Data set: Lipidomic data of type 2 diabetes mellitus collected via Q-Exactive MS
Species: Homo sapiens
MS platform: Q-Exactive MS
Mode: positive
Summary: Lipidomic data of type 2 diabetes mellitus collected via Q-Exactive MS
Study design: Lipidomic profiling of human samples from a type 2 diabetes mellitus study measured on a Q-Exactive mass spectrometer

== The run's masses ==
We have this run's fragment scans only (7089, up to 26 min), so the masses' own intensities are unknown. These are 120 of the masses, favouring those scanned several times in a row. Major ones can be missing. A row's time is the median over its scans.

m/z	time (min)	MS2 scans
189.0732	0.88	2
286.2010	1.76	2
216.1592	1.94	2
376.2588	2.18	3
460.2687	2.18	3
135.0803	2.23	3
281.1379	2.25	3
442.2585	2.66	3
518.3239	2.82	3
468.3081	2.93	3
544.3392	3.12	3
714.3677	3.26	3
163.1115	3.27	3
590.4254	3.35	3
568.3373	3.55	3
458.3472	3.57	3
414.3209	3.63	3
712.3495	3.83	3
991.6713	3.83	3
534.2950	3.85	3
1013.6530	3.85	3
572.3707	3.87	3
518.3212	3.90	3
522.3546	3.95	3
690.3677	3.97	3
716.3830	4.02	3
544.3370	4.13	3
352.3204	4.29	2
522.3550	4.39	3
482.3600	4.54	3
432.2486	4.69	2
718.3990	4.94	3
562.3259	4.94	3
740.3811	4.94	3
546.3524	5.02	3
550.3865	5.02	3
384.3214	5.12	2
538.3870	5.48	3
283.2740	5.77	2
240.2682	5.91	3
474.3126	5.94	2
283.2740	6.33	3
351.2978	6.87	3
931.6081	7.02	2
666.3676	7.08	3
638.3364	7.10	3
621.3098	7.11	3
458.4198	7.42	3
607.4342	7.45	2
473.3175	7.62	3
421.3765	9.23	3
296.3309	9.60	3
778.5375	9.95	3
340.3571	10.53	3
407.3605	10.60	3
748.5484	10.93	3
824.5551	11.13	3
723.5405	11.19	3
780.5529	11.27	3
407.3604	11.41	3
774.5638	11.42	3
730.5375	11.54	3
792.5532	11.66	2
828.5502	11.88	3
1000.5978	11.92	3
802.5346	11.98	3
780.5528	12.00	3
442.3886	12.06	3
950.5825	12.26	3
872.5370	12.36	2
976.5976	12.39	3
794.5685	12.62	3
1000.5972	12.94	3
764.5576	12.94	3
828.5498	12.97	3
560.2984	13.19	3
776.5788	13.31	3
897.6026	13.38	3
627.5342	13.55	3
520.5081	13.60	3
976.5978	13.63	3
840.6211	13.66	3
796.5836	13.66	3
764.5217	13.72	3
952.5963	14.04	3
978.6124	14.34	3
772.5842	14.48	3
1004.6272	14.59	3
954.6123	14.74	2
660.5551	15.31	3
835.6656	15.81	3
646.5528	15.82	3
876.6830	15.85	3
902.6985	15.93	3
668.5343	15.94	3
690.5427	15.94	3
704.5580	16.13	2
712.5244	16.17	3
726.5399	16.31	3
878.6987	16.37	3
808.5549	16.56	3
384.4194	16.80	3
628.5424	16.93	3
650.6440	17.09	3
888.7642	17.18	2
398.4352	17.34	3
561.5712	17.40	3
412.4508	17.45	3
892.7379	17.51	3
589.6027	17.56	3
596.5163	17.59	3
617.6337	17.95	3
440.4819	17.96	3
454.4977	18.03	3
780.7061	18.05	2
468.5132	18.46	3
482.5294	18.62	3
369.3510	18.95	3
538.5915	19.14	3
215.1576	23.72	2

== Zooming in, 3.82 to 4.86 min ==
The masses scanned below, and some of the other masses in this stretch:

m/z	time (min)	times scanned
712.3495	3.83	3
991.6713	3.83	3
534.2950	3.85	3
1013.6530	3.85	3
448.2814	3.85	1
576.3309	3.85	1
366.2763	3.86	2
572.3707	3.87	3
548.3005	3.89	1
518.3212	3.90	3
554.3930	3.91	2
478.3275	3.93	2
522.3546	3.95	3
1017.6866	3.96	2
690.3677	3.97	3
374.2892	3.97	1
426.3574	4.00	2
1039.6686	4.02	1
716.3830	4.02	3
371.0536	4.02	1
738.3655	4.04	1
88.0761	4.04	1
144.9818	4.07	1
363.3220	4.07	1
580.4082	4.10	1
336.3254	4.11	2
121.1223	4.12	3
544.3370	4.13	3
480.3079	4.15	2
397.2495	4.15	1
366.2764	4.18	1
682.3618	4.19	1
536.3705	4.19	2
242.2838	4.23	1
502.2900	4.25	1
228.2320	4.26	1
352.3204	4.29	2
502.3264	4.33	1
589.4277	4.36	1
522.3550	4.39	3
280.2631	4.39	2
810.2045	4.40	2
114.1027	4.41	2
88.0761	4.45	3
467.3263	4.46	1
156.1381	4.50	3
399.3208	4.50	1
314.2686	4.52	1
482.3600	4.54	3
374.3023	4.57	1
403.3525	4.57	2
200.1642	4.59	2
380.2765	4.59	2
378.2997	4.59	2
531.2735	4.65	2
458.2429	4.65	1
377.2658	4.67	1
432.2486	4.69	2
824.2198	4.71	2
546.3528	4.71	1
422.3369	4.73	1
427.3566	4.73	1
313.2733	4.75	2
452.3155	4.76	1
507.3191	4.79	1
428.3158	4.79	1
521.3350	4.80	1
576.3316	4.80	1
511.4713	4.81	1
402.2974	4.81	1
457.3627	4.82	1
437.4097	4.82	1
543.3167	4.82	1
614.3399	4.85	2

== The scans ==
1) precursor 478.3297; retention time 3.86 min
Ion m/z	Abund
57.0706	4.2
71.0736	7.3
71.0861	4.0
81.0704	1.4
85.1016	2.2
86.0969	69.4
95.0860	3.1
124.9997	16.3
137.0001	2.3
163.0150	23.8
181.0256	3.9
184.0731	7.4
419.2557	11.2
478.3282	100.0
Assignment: Likely the lipid LPC 16:0 (C24H50NO7P, [M+H-H2O]+). (p = 0.82).
Peak formulas, by exact mass: 57.0706 = C4H9+; 71.0861 = C5H11+; 86.0969 = C5H12N+; 95.0860 = C7H11+; 124.9997 = C2H6O4P+; 163.0150 = C5H8O4P+; 181.0256 = C5H10O5P+; 184.0731 = C5H15NO4P+; 419.2557 = C21H40O6P+; 478.3282 = C24H49NO6P+ precursor

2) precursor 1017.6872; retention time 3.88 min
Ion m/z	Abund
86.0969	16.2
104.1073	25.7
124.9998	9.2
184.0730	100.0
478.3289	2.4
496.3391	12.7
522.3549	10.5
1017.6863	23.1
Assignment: By mass alone: 104.1073 C5H14NO+, 86.0969 C5H12N+. Commonly read as 104.1073 (choline), though other structures fit. Formula: undetermined. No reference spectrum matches.

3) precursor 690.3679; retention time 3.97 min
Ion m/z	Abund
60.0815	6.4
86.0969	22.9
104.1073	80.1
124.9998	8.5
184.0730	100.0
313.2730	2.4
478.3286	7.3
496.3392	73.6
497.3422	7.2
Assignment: By mass alone: 104.1073 C5H14NO+, 86.0969 C5H12N+. Commonly read as 104.1073 (choline), though other structures fit. Formula: undetermined. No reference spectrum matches.

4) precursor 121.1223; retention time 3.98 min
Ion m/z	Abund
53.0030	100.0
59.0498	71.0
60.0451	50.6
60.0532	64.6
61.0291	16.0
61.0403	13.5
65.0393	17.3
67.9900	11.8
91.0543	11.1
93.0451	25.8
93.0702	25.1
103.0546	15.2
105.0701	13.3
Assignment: Formula: undetermined. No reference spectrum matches.

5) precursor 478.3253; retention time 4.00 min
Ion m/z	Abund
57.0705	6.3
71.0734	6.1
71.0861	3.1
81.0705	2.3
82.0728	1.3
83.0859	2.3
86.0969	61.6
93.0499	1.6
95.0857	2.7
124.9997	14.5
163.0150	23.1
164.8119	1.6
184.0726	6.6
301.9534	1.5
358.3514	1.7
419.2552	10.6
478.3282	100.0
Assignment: By mass alone: 86.0969 C5H12N+, 71.0861 C5H11+, 57.0705 C4H9+. Formula: undetermined. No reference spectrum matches.

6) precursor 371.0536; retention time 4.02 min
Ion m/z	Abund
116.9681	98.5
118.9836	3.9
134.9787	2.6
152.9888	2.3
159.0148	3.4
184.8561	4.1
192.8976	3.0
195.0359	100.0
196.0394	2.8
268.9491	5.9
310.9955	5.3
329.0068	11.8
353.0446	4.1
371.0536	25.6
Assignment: Likely metal adduct ion. (p = 0.78)

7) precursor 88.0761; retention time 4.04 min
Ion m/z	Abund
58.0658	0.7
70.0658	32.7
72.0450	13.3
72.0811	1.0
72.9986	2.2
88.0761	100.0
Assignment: Ion C4H10NO+, likely [M+H]+ of C4H9NO; structure open. (p = 0.83).
Peak formulas, by exact mass: 70.0658 = C4H8N+; 72.0450 = C3H6NO+; 88.0761 = C4H10NO+ precursor

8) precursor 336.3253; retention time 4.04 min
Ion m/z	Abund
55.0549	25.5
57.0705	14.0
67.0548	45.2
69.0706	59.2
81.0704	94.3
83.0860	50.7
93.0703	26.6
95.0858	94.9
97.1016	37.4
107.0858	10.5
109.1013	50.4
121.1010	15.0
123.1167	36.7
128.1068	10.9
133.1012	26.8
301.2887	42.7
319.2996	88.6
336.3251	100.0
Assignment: Tentatively the lipid FA 22:2 amide (C22H41NO, [M+H]+). (p = 0.91).
Peak formulas, by exact mass: 55.0549 = C4H7+; 57.0705 = C4H9+; 67.0548 = C5H7+; 69.0706 = C5H9+; 81.0704 = C6H9+; 83.0860 = C6H11+; 93.0703 = C7H9+; 95.0858 = C7H11+; 97.1016 = C7H13+; 107.0858 = C8H11+; 109.1013 = C8H13+; 121.1010 = C9H13+; 123.1167 = C9H15+; 128.1068 = C7H14NO+; 133.1012 = C10H13+; 301.2887 = C22H37+; 319.2996 = C22H39O+; 336.3251 = C22H42NO+ precursor

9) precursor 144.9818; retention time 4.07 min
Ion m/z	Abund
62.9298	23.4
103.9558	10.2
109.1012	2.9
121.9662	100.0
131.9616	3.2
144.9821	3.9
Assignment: Likely inorganic or metal-containing ion. (p = 0.80)

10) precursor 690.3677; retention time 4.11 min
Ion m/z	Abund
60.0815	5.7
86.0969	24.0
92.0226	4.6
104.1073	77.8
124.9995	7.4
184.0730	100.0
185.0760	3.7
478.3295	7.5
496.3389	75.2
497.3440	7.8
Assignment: By mass alone: 104.1073 C5H14NO+, 86.0969 C5H12N+, 60.0815 C3H10N+. Commonly read as 104.1073 (choline), though other structures fit. Formula: undetermined. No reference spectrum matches.

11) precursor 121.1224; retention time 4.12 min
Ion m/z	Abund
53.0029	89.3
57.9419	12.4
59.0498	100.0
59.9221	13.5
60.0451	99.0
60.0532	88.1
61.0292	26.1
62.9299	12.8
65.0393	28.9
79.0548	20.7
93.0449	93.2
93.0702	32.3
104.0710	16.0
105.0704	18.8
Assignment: Formula: undetermined. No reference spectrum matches.

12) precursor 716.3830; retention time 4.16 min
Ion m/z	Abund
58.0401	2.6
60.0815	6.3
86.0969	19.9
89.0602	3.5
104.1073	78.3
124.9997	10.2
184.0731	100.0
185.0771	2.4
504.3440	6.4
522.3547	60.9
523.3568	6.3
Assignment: By mass alone: 104.1073 C5H14NO+, 86.0969 C5H12N+. Commonly read as 104.1073 (choline), though other structures fit. Formula: undetermined. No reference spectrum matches.

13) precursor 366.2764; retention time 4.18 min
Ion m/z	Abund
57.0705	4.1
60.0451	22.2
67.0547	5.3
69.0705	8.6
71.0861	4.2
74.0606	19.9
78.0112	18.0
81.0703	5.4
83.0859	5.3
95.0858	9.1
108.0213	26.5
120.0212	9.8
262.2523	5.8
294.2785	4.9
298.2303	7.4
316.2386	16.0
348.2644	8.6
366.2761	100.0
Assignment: Best ion formula, uncertain: C19H41ClNO3+. (p = 0.74).
Peak formulas, by exact mass: 57.0705 = C4H9+; 60.0451 = C2H6NO+; 67.0547 = C5H7+; 69.0705 = C5H9+; 71.0861 = C5H11+; 74.0606 = C3H8NO+; 78.0112 = C2H5ClN+; 81.0703 = C6H9+; 83.0859 = C6H11+; 95.0858 = C7H11+; 108.0213 = C3H7ClNO+; 120.0212 = C4H7ClNO+; 298.2303 = C18H33ClN+; 366.2761 = C19H41ClNO3+ precursor

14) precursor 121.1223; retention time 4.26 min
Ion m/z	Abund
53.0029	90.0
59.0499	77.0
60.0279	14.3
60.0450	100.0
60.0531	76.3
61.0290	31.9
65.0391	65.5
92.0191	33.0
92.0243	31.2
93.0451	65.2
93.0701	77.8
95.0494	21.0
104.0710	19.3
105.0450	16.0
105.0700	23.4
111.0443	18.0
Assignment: Formula: undetermined. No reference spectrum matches.

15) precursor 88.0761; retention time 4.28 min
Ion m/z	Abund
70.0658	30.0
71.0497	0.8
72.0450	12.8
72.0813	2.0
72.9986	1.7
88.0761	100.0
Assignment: Ion C4H10NO+, likely [M+H]+ of C4H9NO; structure open. (p = 0.83).
Peak formulas, by exact mass: 70.0658 = C4H8N+; 72.0450 = C3H6NO+; 88.0761 = C4H10NO+ precursor

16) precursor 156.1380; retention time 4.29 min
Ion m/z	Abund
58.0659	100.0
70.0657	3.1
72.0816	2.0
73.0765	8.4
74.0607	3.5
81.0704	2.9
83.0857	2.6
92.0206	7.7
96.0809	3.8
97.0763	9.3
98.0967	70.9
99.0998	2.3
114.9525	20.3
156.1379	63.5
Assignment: Tentatively Triacetonamine, CC1(C)CC(=O)CC(C)(C)N1 (C9H17NO, [M+H]+). (p = 0.66).
Ranked candidates for C9H17NO [M+H]+: Triacetonamine, CC1(C)CC(=O)CC(C)(C)N1, p=0.66; not listed, p=0.34
Peak formulas, by exact mass: 58.0659 = C3H8N+; 98.0967 = C6H12N+; 156.1379 = C9H18NO+ precursor

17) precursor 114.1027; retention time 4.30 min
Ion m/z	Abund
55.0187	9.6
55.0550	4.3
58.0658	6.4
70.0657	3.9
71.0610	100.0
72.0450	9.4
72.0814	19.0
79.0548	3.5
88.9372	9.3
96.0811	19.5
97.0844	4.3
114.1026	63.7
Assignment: Ion C5H12N3+, likely [M+H]+ of C5H11N3; structure open. (p = 0.72).
Peak formulas, by exact mass: 55.0550 = C4H7+; 58.0658 = C3H8N+; 71.0610 = C3H7N2+; 72.0814 = C4H10N+; 114.1026 = C5H12N3+ precursor

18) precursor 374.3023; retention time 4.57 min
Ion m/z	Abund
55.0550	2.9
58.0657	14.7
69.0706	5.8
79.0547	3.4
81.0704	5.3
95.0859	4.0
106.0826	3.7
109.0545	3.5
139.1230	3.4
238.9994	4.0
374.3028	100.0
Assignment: Ion formula C22H41NNaO2+; adduct and structure open. Another ion of the same compound would help confirm this. (p = 0.98).
Peak formulas, by exact mass: 55.0550 = C4H7+; 58.0657 = C3H8N+; 69.0706 = C5H9+; 79.0547 = C6H7+; 81.0704 = C6H9+; 95.0859 = C7H11+; 374.3028 = C22H41NNaO2+ precursor

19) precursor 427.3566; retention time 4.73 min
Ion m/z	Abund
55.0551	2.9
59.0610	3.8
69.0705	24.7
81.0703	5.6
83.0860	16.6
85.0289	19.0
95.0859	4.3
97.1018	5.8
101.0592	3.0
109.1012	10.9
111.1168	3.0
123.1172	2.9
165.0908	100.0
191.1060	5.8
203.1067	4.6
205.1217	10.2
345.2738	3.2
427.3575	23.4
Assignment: Ion formula C29H47O2+; adduct and structure open. (p = 0.99). Class: Prenol lipids.
Peak formulas, by exact mass: 69.0705 = C5H9+; 81.0703 = C6H9+; 83.0860 = C6H11+; 85.0289 = C4H5O2+; 95.0859 = C7H11+; 97.1018 = C7H13+; 109.1012 = C8H13+; 165.0908 = C10H13O2+; 203.1067 = C13H15O2+; 427.3575 = C29H47O2+ precursor

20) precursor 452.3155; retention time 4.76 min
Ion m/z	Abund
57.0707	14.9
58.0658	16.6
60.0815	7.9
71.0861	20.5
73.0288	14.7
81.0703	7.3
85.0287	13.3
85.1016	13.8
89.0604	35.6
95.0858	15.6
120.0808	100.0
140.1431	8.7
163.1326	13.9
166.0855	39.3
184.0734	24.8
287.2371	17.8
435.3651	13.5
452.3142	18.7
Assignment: Tentatively the lipid FA 20:4 amide of phenylalanine (C29H41NO3, [M+H]+). (p = 0.50).
Peak formulas, by exact mass: 57.0707 = C4H9+; 58.0658 = C3H8N+; 60.0815 = C3H10N+; 71.0861 = C5H11+; 73.0288 = C3H5O2+; 81.0703 = C6H9+; 85.0287 = C4H5O2+; 85.1016 = C6H13+; 95.0858 = C7H11+; 120.0808 = C8H10N+; 140.1431 = C9H18N+; 163.1326 = C8H19O3+; 287.2371 = C20H31O+; 452.3142 = C29H42NO3+ precursor

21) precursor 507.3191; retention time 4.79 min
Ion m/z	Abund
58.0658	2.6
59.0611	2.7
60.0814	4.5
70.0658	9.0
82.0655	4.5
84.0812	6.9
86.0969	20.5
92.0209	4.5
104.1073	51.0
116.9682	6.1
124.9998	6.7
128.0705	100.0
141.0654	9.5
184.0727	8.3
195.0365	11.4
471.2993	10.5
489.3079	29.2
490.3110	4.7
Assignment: Mass differences fit 2 H2O to 471.2993. By mass alone: 128.0705 C6H10NO2+, 104.1073 C5H14NO+, 86.0969 C5H12N+, 84.0812 C5H10N+, 70.0658 C4H8N+. Commonly read as 104.1073 (choline), though other structures fit. Formula: undetermined. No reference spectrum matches.

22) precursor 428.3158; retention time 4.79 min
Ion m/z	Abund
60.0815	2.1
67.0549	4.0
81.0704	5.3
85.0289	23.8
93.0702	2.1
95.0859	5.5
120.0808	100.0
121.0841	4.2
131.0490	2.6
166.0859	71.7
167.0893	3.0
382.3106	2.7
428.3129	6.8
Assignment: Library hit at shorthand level: FA 18:2 amide of phenylalanine | C27H41NO3 | [M+H]+. Double-bond position and branching are not determined. Belongs to N-acyl amide.
Peak formulas, by exact mass: 67.0549 = C5H7+; 81.0704 = C6H9+; 85.0289 = C4H5O2+; 93.0702 = C7H9+; 95.0859 = C7H11+; 120.0808 = C8H10N+; 131.0490 = C9H7O+; 166.0859 = C9H12NO2+; 382.3106 = C26H40NO+; 428.3129 = C27H42NO3+ precursor

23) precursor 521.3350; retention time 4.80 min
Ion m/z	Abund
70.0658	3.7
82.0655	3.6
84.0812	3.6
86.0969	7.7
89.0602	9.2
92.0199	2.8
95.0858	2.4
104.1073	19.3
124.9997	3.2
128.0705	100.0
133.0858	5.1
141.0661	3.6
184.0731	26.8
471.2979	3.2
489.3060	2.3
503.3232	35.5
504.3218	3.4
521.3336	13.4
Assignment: By mass alone: 133.0858 C6H13O3+, 128.0705 C6H10NO2+, 104.1073 C5H14NO+, 89.0602 C4H9O2+, 86.0969 C5H12N+. Commonly read as 104.1073 (choline), though other structures fit. Formula: undetermined. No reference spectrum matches.

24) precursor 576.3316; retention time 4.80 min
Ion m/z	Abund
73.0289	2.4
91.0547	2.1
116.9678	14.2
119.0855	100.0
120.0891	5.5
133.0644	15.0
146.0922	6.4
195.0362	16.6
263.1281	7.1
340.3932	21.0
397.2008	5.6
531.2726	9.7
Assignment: By mass alone: 146.0922 C5H12N3O2+, 119.0855 C9H11+. Formula: undetermined. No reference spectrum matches.

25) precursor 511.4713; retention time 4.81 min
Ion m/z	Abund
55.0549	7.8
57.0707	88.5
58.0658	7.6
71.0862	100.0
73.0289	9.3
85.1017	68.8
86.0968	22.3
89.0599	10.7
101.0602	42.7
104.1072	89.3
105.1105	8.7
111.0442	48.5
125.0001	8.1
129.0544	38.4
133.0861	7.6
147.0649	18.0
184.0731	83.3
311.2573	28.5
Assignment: By mass alone: 133.0861 C6H13O3+, 111.0442 C6H7O2+, 104.1072 C5H14NO+, 101.0602 C5H9O2+, 89.0599 C4H9O2+, 86.0968 C5H12N+, 85.1017 C6H13+, 73.0289 C3H5O2+, 71.0862 C5H11+, 58.0658 C3H8N+, 55.0549 C4H7+. Commonly read as 104.1072 (choline), though other structures fit. Formula: undetermined. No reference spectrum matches.

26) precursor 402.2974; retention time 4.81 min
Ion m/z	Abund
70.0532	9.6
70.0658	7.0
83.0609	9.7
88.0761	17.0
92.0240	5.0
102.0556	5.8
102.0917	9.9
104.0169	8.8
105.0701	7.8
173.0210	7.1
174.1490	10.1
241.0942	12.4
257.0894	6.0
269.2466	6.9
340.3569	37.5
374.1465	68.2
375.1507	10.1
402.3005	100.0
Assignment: Ion formula C23H41NNaO3+; adduct and structure open. Another ion of the same compound would help confirm this.

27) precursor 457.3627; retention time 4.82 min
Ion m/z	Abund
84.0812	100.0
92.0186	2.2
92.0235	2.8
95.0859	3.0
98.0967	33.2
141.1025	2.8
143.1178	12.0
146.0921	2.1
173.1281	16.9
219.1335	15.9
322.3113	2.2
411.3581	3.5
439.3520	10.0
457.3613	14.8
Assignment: Ion C25H49N2O5+, likely [M+H]+ of C25H48N2O5; structure open. (p = 0.95). Class: Carboxylic acids and derivatives.
Peak formulas, by exact mass: 84.0812 = C5H10N+; 98.0967 = C6H12N+; 143.1178 = C7H15N2O+; 173.1281 = C8H17N2O2+; 219.1335 = C9H19N2O4+; 457.3613 = C25H49N2O5+ precursor

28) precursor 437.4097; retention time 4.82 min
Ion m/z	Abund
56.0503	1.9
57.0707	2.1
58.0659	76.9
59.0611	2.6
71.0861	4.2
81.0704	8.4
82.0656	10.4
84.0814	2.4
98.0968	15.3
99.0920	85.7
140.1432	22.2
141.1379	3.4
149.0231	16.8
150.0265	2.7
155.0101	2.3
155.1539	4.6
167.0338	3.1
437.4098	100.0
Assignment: Ion C27H53N2O2+, likely [M+H]+ of C27H52N2O2; structure open. (p = 0.81).
Peak formulas, by exact mass: 58.0659 = C3H8N+; 71.0861 = C5H11+; 81.0704 = C6H9+; 82.0656 = C5H8N+; 98.0968 = C6H12N+; 99.0920 = C5H11N2+; 140.1432 = C9H18N+; 155.1539 = C9H19N2+; 437.4098 = C27H53N2O2+ precursor

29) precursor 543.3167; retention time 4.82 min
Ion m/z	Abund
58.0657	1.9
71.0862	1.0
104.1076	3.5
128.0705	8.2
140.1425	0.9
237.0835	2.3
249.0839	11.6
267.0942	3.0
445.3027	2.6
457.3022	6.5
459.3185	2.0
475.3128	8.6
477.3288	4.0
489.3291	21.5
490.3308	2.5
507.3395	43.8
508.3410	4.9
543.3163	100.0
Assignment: By mass alone: 128.0705 C6H10NO2+, 104.1076 C5H14NO+. Formula: undetermined. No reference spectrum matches.

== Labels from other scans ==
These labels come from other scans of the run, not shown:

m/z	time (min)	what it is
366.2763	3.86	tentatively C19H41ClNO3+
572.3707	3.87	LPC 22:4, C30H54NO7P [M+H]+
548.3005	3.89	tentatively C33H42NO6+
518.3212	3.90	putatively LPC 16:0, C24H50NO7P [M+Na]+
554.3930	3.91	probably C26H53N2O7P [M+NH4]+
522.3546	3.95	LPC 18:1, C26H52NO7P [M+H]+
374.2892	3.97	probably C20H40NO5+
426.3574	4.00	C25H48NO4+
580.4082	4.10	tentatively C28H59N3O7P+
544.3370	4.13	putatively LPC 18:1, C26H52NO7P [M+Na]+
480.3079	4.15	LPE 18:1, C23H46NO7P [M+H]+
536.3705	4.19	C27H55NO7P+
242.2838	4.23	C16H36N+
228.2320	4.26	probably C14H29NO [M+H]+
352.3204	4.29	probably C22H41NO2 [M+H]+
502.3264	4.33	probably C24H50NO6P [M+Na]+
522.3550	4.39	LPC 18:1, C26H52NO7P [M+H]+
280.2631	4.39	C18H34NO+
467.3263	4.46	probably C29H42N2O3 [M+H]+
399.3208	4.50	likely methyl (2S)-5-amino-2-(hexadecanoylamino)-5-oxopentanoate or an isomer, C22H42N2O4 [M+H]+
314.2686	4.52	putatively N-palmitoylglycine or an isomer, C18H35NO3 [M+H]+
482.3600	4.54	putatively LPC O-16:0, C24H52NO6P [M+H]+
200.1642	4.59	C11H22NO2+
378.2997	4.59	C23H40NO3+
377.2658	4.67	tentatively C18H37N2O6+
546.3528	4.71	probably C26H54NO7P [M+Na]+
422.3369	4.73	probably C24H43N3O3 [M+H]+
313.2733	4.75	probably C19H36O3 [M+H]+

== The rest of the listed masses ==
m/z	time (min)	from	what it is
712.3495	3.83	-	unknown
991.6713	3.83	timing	probably [2M+H]+ of the molecule that gives 518.3212 (putatively LPC 16:0)
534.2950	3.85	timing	probably [M+K]+ of the molecule that gives 518.3212 (putatively LPC 16:0)
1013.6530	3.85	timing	probably [2M+Na]+ of the molecule that gives 518.3212 (putatively LPC 16:0)
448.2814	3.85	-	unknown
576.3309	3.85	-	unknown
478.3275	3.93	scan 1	likely LPC 16:0, C24H50NO7P [M+H-H2O]+
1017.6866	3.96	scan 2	unknown
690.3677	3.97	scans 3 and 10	unknown
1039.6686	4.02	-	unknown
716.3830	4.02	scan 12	unknown
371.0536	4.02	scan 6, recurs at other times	probably a metal adduct ion (perhaps background, or a peak's tail)
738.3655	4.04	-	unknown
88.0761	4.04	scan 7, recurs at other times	probably C4H9NO [M+H]+ (perhaps background, or a peak's tail)
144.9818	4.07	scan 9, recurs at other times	probably an inorganic or metal-containing ion (perhaps background, or a peak's tail)
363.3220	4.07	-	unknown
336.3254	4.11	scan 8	tentatively FA 22:2 amide, C22H41NO [M+H]+, usually a lab contaminant
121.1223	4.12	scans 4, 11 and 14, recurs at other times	unknown (perhaps background, or a peak's tail)
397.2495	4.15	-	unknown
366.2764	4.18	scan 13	tentatively C19H41ClNO3+
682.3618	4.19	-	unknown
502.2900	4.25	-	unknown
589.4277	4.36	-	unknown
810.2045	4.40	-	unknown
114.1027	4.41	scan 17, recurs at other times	probably C5H11N3 [M+H]+ (perhaps background, or a peak's tail)
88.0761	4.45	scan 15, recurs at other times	probably C4H9NO [M+H]+ (perhaps background, or a peak's tail)
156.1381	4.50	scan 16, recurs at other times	tentatively Triacetonamine, C9H17NO [M+H]+, usually a lab contaminant (perhaps background, or a peak's tail)
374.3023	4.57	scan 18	probably C22H41NNaO2+
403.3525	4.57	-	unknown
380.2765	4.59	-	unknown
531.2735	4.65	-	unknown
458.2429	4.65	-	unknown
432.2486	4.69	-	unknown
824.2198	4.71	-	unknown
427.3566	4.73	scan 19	C29H47O2+
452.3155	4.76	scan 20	tentatively FA 20:4 amide of phenylalanine, C29H41NO3 [M+H]+
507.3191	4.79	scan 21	unknown
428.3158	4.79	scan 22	putatively FA 18:2 amide of phenylalanine, C27H41NO3 [M+H]+
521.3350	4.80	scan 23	unknown
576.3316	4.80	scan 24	unknown
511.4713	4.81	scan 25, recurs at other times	unknown (perhaps background, or a peak's tail)
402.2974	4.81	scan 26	probably C23H41NNaO3+
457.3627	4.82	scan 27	probably C25H48N2O5 [M+H]+
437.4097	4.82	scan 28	probably C27H52N2O2 [M+H]+
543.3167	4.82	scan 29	unknown
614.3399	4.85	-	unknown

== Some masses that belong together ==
- At 3.90 min, 4 masses probably come from one molecule, putatively LPC 16:0 (C24H50NO7P): 518.3212 [M+Na]+, 534.2950 [M+K]+, 991.6713 [2M+H]+ and 1013.6530 [2M+Na]+.